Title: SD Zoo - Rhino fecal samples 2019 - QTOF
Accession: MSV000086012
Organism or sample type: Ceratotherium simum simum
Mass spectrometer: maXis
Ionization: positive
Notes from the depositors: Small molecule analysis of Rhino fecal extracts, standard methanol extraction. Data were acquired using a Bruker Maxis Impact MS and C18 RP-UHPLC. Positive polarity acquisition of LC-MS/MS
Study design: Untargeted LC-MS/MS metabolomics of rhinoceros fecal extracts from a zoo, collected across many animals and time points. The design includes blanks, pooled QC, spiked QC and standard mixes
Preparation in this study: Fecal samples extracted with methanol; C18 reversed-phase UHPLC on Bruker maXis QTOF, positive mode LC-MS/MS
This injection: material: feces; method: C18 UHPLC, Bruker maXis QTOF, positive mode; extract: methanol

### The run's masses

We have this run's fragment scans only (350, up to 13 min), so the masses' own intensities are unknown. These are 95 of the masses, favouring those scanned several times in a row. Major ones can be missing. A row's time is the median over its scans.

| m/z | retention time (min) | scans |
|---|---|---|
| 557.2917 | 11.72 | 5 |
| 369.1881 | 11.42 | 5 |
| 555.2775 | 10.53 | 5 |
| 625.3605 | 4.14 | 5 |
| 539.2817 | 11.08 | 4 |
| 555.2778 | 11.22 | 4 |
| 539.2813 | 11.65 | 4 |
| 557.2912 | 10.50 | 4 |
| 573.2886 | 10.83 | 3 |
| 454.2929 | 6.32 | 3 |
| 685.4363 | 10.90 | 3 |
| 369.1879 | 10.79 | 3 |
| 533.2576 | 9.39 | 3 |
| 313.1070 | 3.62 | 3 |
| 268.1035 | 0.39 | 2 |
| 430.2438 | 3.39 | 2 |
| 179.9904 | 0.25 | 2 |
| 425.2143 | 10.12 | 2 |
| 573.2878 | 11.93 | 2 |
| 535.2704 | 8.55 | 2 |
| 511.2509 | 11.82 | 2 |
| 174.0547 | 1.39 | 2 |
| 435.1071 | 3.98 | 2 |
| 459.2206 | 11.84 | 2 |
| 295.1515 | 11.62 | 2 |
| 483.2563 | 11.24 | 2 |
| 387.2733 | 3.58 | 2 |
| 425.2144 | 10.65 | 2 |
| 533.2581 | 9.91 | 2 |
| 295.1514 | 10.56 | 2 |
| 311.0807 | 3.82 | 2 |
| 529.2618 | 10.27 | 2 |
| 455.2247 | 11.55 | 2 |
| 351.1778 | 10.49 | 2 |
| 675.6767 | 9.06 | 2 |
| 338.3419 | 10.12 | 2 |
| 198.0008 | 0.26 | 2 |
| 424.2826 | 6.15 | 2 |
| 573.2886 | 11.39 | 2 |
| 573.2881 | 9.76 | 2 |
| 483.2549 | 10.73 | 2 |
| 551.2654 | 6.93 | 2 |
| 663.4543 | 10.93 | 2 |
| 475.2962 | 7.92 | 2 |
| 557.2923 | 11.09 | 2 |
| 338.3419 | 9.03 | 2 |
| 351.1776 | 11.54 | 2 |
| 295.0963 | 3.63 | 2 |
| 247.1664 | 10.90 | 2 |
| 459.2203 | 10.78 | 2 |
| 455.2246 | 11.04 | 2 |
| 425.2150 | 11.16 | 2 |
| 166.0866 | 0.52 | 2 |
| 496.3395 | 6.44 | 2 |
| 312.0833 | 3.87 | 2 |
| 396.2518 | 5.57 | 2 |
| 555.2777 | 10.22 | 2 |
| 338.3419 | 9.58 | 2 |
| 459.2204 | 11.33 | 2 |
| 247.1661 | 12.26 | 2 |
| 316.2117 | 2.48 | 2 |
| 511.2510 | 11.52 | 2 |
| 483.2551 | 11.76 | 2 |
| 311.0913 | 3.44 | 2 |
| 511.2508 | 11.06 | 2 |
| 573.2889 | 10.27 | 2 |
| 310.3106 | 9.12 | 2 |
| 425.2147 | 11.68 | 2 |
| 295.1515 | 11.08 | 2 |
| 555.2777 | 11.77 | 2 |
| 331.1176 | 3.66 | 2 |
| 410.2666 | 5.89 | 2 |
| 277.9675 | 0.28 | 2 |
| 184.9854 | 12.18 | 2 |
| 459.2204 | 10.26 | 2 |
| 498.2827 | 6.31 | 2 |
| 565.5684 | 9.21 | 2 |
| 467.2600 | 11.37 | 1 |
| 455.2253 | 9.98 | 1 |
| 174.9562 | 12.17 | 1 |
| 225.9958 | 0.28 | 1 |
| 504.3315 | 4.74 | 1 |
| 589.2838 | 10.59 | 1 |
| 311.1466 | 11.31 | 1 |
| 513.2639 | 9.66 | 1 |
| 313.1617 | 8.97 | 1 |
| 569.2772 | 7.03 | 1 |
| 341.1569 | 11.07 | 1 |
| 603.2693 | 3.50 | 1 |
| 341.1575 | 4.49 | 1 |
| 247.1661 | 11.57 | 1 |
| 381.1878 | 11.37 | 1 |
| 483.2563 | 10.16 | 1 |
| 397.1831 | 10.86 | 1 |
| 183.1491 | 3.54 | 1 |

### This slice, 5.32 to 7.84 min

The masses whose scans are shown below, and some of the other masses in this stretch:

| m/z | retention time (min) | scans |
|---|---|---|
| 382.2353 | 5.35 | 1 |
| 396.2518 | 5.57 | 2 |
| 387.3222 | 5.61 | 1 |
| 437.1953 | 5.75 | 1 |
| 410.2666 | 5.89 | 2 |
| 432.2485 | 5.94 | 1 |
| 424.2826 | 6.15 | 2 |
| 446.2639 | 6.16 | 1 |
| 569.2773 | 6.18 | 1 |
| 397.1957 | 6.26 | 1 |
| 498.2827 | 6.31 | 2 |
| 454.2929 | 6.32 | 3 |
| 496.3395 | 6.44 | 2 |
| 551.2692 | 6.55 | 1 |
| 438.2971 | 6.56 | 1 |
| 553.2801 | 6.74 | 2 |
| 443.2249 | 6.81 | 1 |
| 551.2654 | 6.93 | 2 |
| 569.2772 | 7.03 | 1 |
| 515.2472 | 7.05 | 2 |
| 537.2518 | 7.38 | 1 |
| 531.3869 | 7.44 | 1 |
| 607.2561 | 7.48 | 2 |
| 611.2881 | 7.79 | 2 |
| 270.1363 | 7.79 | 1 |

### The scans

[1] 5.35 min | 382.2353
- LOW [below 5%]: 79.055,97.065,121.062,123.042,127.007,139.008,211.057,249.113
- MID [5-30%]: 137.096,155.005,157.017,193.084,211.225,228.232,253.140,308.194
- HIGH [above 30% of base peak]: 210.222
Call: Ion formula probably C17H37NO6P+.
Peaks:
228.232 = C14H30NO+
210.222 = C14H28N+
137.096 = C9H13O+

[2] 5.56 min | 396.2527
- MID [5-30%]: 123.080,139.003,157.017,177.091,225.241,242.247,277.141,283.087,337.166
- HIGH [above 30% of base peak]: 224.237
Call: Ion formula probably C18H39NO6P+.
Peaks:
242.247 = C15H32NO+
224.237 = C15H30N+
123.080 = C8H11O+

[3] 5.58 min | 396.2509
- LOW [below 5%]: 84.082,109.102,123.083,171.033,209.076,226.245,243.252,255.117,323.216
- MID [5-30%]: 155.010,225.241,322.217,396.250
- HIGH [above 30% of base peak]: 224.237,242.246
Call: C18H39NO6P+; most likely C18H38NO6P as [M+H]+. No structure assigned.
Peaks:
396.250 = precursor
322.217 = C15H33NO4P+ (C3H6O2 lost)
242.246 = C15H32NO+
224.237 = C15H30N+
155.010 = C3H8O5P+
109.102 = C8H13+

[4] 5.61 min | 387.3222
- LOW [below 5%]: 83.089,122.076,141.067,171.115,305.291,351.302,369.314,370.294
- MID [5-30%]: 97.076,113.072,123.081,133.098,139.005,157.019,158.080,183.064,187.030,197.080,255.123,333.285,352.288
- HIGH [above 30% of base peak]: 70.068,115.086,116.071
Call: Tentatively 3-hydroxyhexadecanoyl ornithine, CCCCCCCCCCCCCC(O)CC(=O)NC(CCCN)C(=O)O or a related isomer (C21H42N2O4, [M+H]+).
Peaks:
370.294 = C21H40NO4+ (NH3 lost)
369.314 = C21H41N2O3+ (H2O lost)
351.302 = C21H39N2O2+ (2 H2O lost)
158.080 = C7H12NO3+
141.067 = C6H9N2O2+
133.098 = C5H13N2O2+
123.081 = C8H11O+
116.071 = C5H10NO2+
115.086 = C5H11N2O+
97.076 = C5H9N2+
Ranked candidates for C21H42N2O4 [M+H]+:
3-hydroxyhexadecanoyl ornithine, CCCCCCCCCCCCCC(O)CC(=O)NC(CCCN)C(=O)O 28%
something else 72%

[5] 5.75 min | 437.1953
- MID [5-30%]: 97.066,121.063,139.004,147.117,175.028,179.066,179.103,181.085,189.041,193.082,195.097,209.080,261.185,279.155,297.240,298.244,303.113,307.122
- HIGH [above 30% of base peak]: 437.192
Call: Ion formula probably C24H30NaO6+. This scan alone may not settle the call.

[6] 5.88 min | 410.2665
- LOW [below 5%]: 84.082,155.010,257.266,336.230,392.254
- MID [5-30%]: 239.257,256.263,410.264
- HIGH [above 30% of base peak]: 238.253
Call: Lipid LPE O-14:1 (C19H40NO6P, [M+H]+); chains and positions are not fixed.
Peaks:
410.264 = precursor
392.254 = C19H39NO5P+ (H2O lost)
336.230 = C16H35NO4P+ (C3H6O2 lost)
256.263 = C16H34NO+
238.253 = C16H32N+

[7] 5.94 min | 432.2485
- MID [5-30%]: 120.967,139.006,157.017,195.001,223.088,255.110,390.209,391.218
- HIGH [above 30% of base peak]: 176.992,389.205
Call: Elutes with scan 6, and together they fit one molecule, C19H40NO6P, as [M+H]+ there and [M+Na]+ here. Probably LPE O-14:1, C19H40NO6P, as [M+Na]+.
Peaks:
389.205 = C17H35NaO6P+ (C2H5N lost)
176.992 = C3H7NaO5P+
120.967 = C2H2O4P+

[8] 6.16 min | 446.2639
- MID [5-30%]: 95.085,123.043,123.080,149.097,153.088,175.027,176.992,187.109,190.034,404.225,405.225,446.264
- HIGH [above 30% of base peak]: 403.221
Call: A weak lead: LPE O-15:1, C20H42NO6P, [M+Na]+.
Peaks:
446.264 = precursor
403.221 = C18H37NaO6P+ (C2H5N lost)
176.992 = C3H7NaO5P+
153.088 = C7H14NaO2+
149.097 = C10H13O+
123.080 = C8H11O+
95.085 = C7H11+

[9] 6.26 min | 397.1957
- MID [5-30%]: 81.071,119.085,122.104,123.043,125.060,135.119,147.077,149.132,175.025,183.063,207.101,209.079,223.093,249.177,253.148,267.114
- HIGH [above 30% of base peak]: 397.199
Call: Ion formula probably C22H30NaO5+. This scan alone may not settle the call.
Peaks:
397.199 = precursor
149.132 = C11H17+
147.077 = C8H12NaO+
125.060 = C7H9O2+
119.085 = C9H11+
81.071 = C6H9+

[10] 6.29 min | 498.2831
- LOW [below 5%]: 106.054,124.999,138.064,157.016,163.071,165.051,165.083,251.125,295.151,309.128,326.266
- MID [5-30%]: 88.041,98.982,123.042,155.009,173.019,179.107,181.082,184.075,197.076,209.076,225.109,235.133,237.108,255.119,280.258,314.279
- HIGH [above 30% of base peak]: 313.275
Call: Composition C22H45NO9P+; not identified further. This scan alone may not settle the call.
Peaks:
313.275 = C19H37O3+
179.107 = C11H15O2+
124.999 = C2H6O4P+

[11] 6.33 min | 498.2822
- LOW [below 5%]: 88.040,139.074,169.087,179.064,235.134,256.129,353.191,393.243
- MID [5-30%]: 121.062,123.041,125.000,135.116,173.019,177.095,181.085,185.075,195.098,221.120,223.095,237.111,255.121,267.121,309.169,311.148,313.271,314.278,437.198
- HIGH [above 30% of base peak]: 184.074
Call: C22H45NO9P+; most likely C22H44NO9P as [M+H]+. No structure assigned.
Peaks:
393.243 = C19H38O6P+
184.074 = C5H15NO4P+
169.087 = C9H13O3+
135.116 = C10H15+
125.000 = C2H6O4P+
88.040 = C3H6NO2+

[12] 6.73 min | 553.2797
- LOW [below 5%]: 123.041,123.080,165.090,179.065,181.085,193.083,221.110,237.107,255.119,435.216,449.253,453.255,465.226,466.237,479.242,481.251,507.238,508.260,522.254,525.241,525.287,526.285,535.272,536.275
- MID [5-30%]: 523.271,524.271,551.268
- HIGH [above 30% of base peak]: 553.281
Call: Ion formula probably C30H42NaO8+. This scan alone may not settle the call.
Peaks:
553.281 = precursor
523.271 = C29H40NaO7+ (CH2O lost)
507.238 = C28H36NaO7+ (C2H6O lost)
165.090 = C10H13O2+
123.080 = C8H11O+

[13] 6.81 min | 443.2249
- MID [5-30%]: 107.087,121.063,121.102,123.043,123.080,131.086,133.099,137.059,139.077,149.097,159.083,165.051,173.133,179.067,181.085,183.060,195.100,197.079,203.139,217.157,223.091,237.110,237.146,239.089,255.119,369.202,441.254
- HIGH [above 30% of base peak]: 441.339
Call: Small ions: 173.133 C13H17+, 149.097 C10H13O+, 131.086 C10H11+, 121.102 C9H13+. Formula: undetermined. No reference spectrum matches.

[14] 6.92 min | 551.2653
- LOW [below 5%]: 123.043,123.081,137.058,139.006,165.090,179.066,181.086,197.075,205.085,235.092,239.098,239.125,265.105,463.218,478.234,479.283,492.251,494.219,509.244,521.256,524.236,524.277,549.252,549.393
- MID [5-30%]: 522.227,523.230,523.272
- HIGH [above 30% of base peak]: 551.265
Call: Ion formula probably C33H35N4O4+. This scan alone may not settle the call.
Peaks:
551.265 = precursor
523.272 = C32H35N4O3+ (CO lost)
521.256 = C32H33N4O3+ (CH2O lost)
509.244 = C32H33N2O4+ (CH2N2 lost)
479.283 = C31H35N4O+ (C2O3 lost)
205.085 = C12H13O3+
165.090 = C10H13O2+
123.081 = C8H11O+
Ranked candidates for C33H34N4O4 [M+H]+:
CCCC1=C(C)c2cc3nc(cc4[nH]c(cc5[nH]c6c(c1n2)C(=O)OC(=O)c6c5C)C(CC)C4C)C(C(C)=O)=C3C 12%
CCC1=C(C)C2=NC1=CC1=NC3=C(C(=O)OC(=O)C3=C1C)C1=NC(=CC3=NC(=C2)C(CC)=C3C)C(C)C1CCCO (in silico) 3%
something else 85%

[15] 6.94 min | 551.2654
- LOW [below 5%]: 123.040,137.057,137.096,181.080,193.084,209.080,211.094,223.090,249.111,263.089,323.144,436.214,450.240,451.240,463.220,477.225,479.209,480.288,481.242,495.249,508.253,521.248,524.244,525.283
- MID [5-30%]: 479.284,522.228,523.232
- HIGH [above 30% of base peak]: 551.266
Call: C33H35N4O4+; most likely C33H34N4O4 as [M+H]+. No structure assigned. This scan alone may not settle the call.
Peaks:
551.266 = precursor
523.232 = C31H31N4O4+ (C2H4 lost)
479.284 = C31H35N4O+ (C2O3 lost)
479.209 = C29H27N4O3+ (C4H8O lost)
477.225 = C30H29N4O2+ (C3H6O2 lost)
451.240 = C30H31N2O2+
323.144 = C24H19O+
249.111 = C14H17O4+
137.096 = C9H13O+
Ranked candidates for C33H34N4O4 [M+H]+:
CCCC1=C(C)c2cc3nc(cc4[nH]c(cc5[nH]c6c(c1n2)C(=O)OC(=O)c6c5C)C(CC)C4C)C(C(C)=O)=C3C 12%
CCC1=C(C)C2=NC1=CC1=NC3=C(C(=O)OC(=O)C3=C1C)C1=NC(=CC3=NC(=C2)C(CC)=C3C)C(C)C1CCCO (in silico) 3%
something else 85%

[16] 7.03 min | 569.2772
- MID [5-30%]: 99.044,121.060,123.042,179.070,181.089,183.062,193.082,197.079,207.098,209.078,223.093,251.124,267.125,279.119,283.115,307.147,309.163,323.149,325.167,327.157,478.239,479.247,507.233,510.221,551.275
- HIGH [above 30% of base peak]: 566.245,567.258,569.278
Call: Ion formula probably C33H37N4O5+. This scan alone may not settle the call.
Peaks:
569.278 = precursor
479.247 = C30H31N4O2+ (C3H6O3 lost)
478.239 = C32H32NO3+ (CH5N3O2 lost)
325.167 = C18H21N4O2+
323.149 = C18H19N4O2+
309.163 = C24H21+
307.147 = C24H19+
279.119 = C22H15+
207.098 = C7H15N2O5+
99.044 = C5H7O2+

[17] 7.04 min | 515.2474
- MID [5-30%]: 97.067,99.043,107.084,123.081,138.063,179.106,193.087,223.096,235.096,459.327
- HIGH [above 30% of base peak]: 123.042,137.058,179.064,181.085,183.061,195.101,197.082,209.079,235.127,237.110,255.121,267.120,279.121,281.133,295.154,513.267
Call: C23H40NaO11+; most likely C23H40O11 as [M+Na]+. No structure assigned. This scan alone may not settle the call.
Peaks:
281.133 = C22H17+
179.106 = C11H15O2+
123.081 = C8H11O+
99.043 = C5H7O2+

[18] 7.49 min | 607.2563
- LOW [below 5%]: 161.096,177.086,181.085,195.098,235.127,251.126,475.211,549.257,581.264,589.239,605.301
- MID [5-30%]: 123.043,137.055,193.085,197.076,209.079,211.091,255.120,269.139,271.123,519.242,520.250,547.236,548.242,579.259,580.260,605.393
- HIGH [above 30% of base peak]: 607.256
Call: Ion formula probably C35H35N4O6+.
Peaks:
607.256 = precursor
579.259 = C34H35N4O5+ (CO lost)
547.236 = C33H31N4O4+ (C2H4O2 lost)
520.250 = C34H34NO4+ (CHN3O2 lost)
519.242 = C32H31N4O3+ (C3H4O3 lost)
271.123 = C19H15N2+
211.091 = C6H15N2O6+
161.096 = C11H13O+

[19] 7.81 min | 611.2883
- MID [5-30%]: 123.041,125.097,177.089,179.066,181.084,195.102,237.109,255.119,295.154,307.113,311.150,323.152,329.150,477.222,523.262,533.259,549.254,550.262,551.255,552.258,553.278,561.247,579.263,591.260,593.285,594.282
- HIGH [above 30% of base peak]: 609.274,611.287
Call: Ion formula probably C35H39N4O6+. Likely class: Tetrapyrroles and derivatives.
Peaks:
611.287 = precursor
579.263 = C34H35N4O5+ (CH4O lost)
561.247 = C34H33N4O4+
553.278 = C33H37N4O4+ (C2H2O2 lost)
551.255 = C34H35N2O5+ (CH4N2O lost)
549.254 = C33H33N4O4+ (C2H6O2 lost)
533.259 = C33H33N4O3+ (C2H6O3 lost)
523.262 = C33H35N2O4+ (C2H4N2O2 lost)
329.150 = C18H21N2O4+
307.113 = C23H15O+
125.097 = C8H13O+
Ranked candidates for C35H38N4O6 [M+H]+:
CCc1c2[nH]c(c1C)C=C1NC(=C3c4[nH]c(c(C)c4C(=O)C3C(=O)OC)C=c3[nH]c(c(C=O)c3CC)=C2)C(CCC(=O)O)C1C 15%
something else 85%

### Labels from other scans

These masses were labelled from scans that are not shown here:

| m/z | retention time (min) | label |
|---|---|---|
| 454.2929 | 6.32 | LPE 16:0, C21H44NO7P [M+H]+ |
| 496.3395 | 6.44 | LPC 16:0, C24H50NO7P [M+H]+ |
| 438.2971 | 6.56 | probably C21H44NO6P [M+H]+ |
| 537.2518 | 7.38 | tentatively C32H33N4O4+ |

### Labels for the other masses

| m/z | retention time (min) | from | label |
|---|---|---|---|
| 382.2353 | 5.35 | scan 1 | tentatively C17H37NO6P+ |
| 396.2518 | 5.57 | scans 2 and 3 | probably C18H38NO6P [M+H]+ |
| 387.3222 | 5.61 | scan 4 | tentatively 3-hydroxyhexadecanoyl ornithine or an isomer, C21H42N2O4 [M+H]+ |
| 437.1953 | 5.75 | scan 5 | tentatively C24H30NaO6+ |
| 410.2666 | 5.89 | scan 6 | LPE O-14:1, C19H40NO6P [M+H]+ |
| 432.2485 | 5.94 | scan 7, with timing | probably [M+Na]+ of the molecule that gives 410.2666 (LPE O-14:1) |
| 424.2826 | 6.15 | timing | probably [M+H]+ of the molecule that gives 446.2639 (tentatively LPE O-15:1) |
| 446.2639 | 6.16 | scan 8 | tentatively LPE O-15:1, C20H42NO6P [M+Na]+ |
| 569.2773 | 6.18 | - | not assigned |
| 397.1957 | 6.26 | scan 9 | tentatively C22H30NaO5+ |
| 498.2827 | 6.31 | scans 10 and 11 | probably C22H44NO9P [M+H]+ |
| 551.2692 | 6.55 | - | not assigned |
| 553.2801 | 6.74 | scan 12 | tentatively C30H42NaO8+ |
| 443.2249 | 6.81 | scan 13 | not assigned |
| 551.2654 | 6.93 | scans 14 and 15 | probably C33H34N4O4 [M+H]+ |
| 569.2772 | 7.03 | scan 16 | tentatively C33H37N4O5+ |
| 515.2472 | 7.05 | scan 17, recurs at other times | probably C23H40O11 [M+Na]+ (perhaps background, or a peak's tail) |
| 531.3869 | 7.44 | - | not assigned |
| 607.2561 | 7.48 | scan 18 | tentatively C35H35N4O6+ |
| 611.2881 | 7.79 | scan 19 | tentatively C35H39N4O6+ |
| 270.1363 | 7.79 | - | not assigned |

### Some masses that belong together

- At 5.89 min, 2 masses probably come from one molecule, LPE O-14:1 (C19H40NO6P): 410.2666 [M+H]+ and 432.2485 [M+Na]+.
- At 6.16 min, 2 masses probably come from one molecule, tentatively LPE O-15:1 (C20H42NO6P): 446.2639 [M+Na]+ and 424.2826 [M+H]+.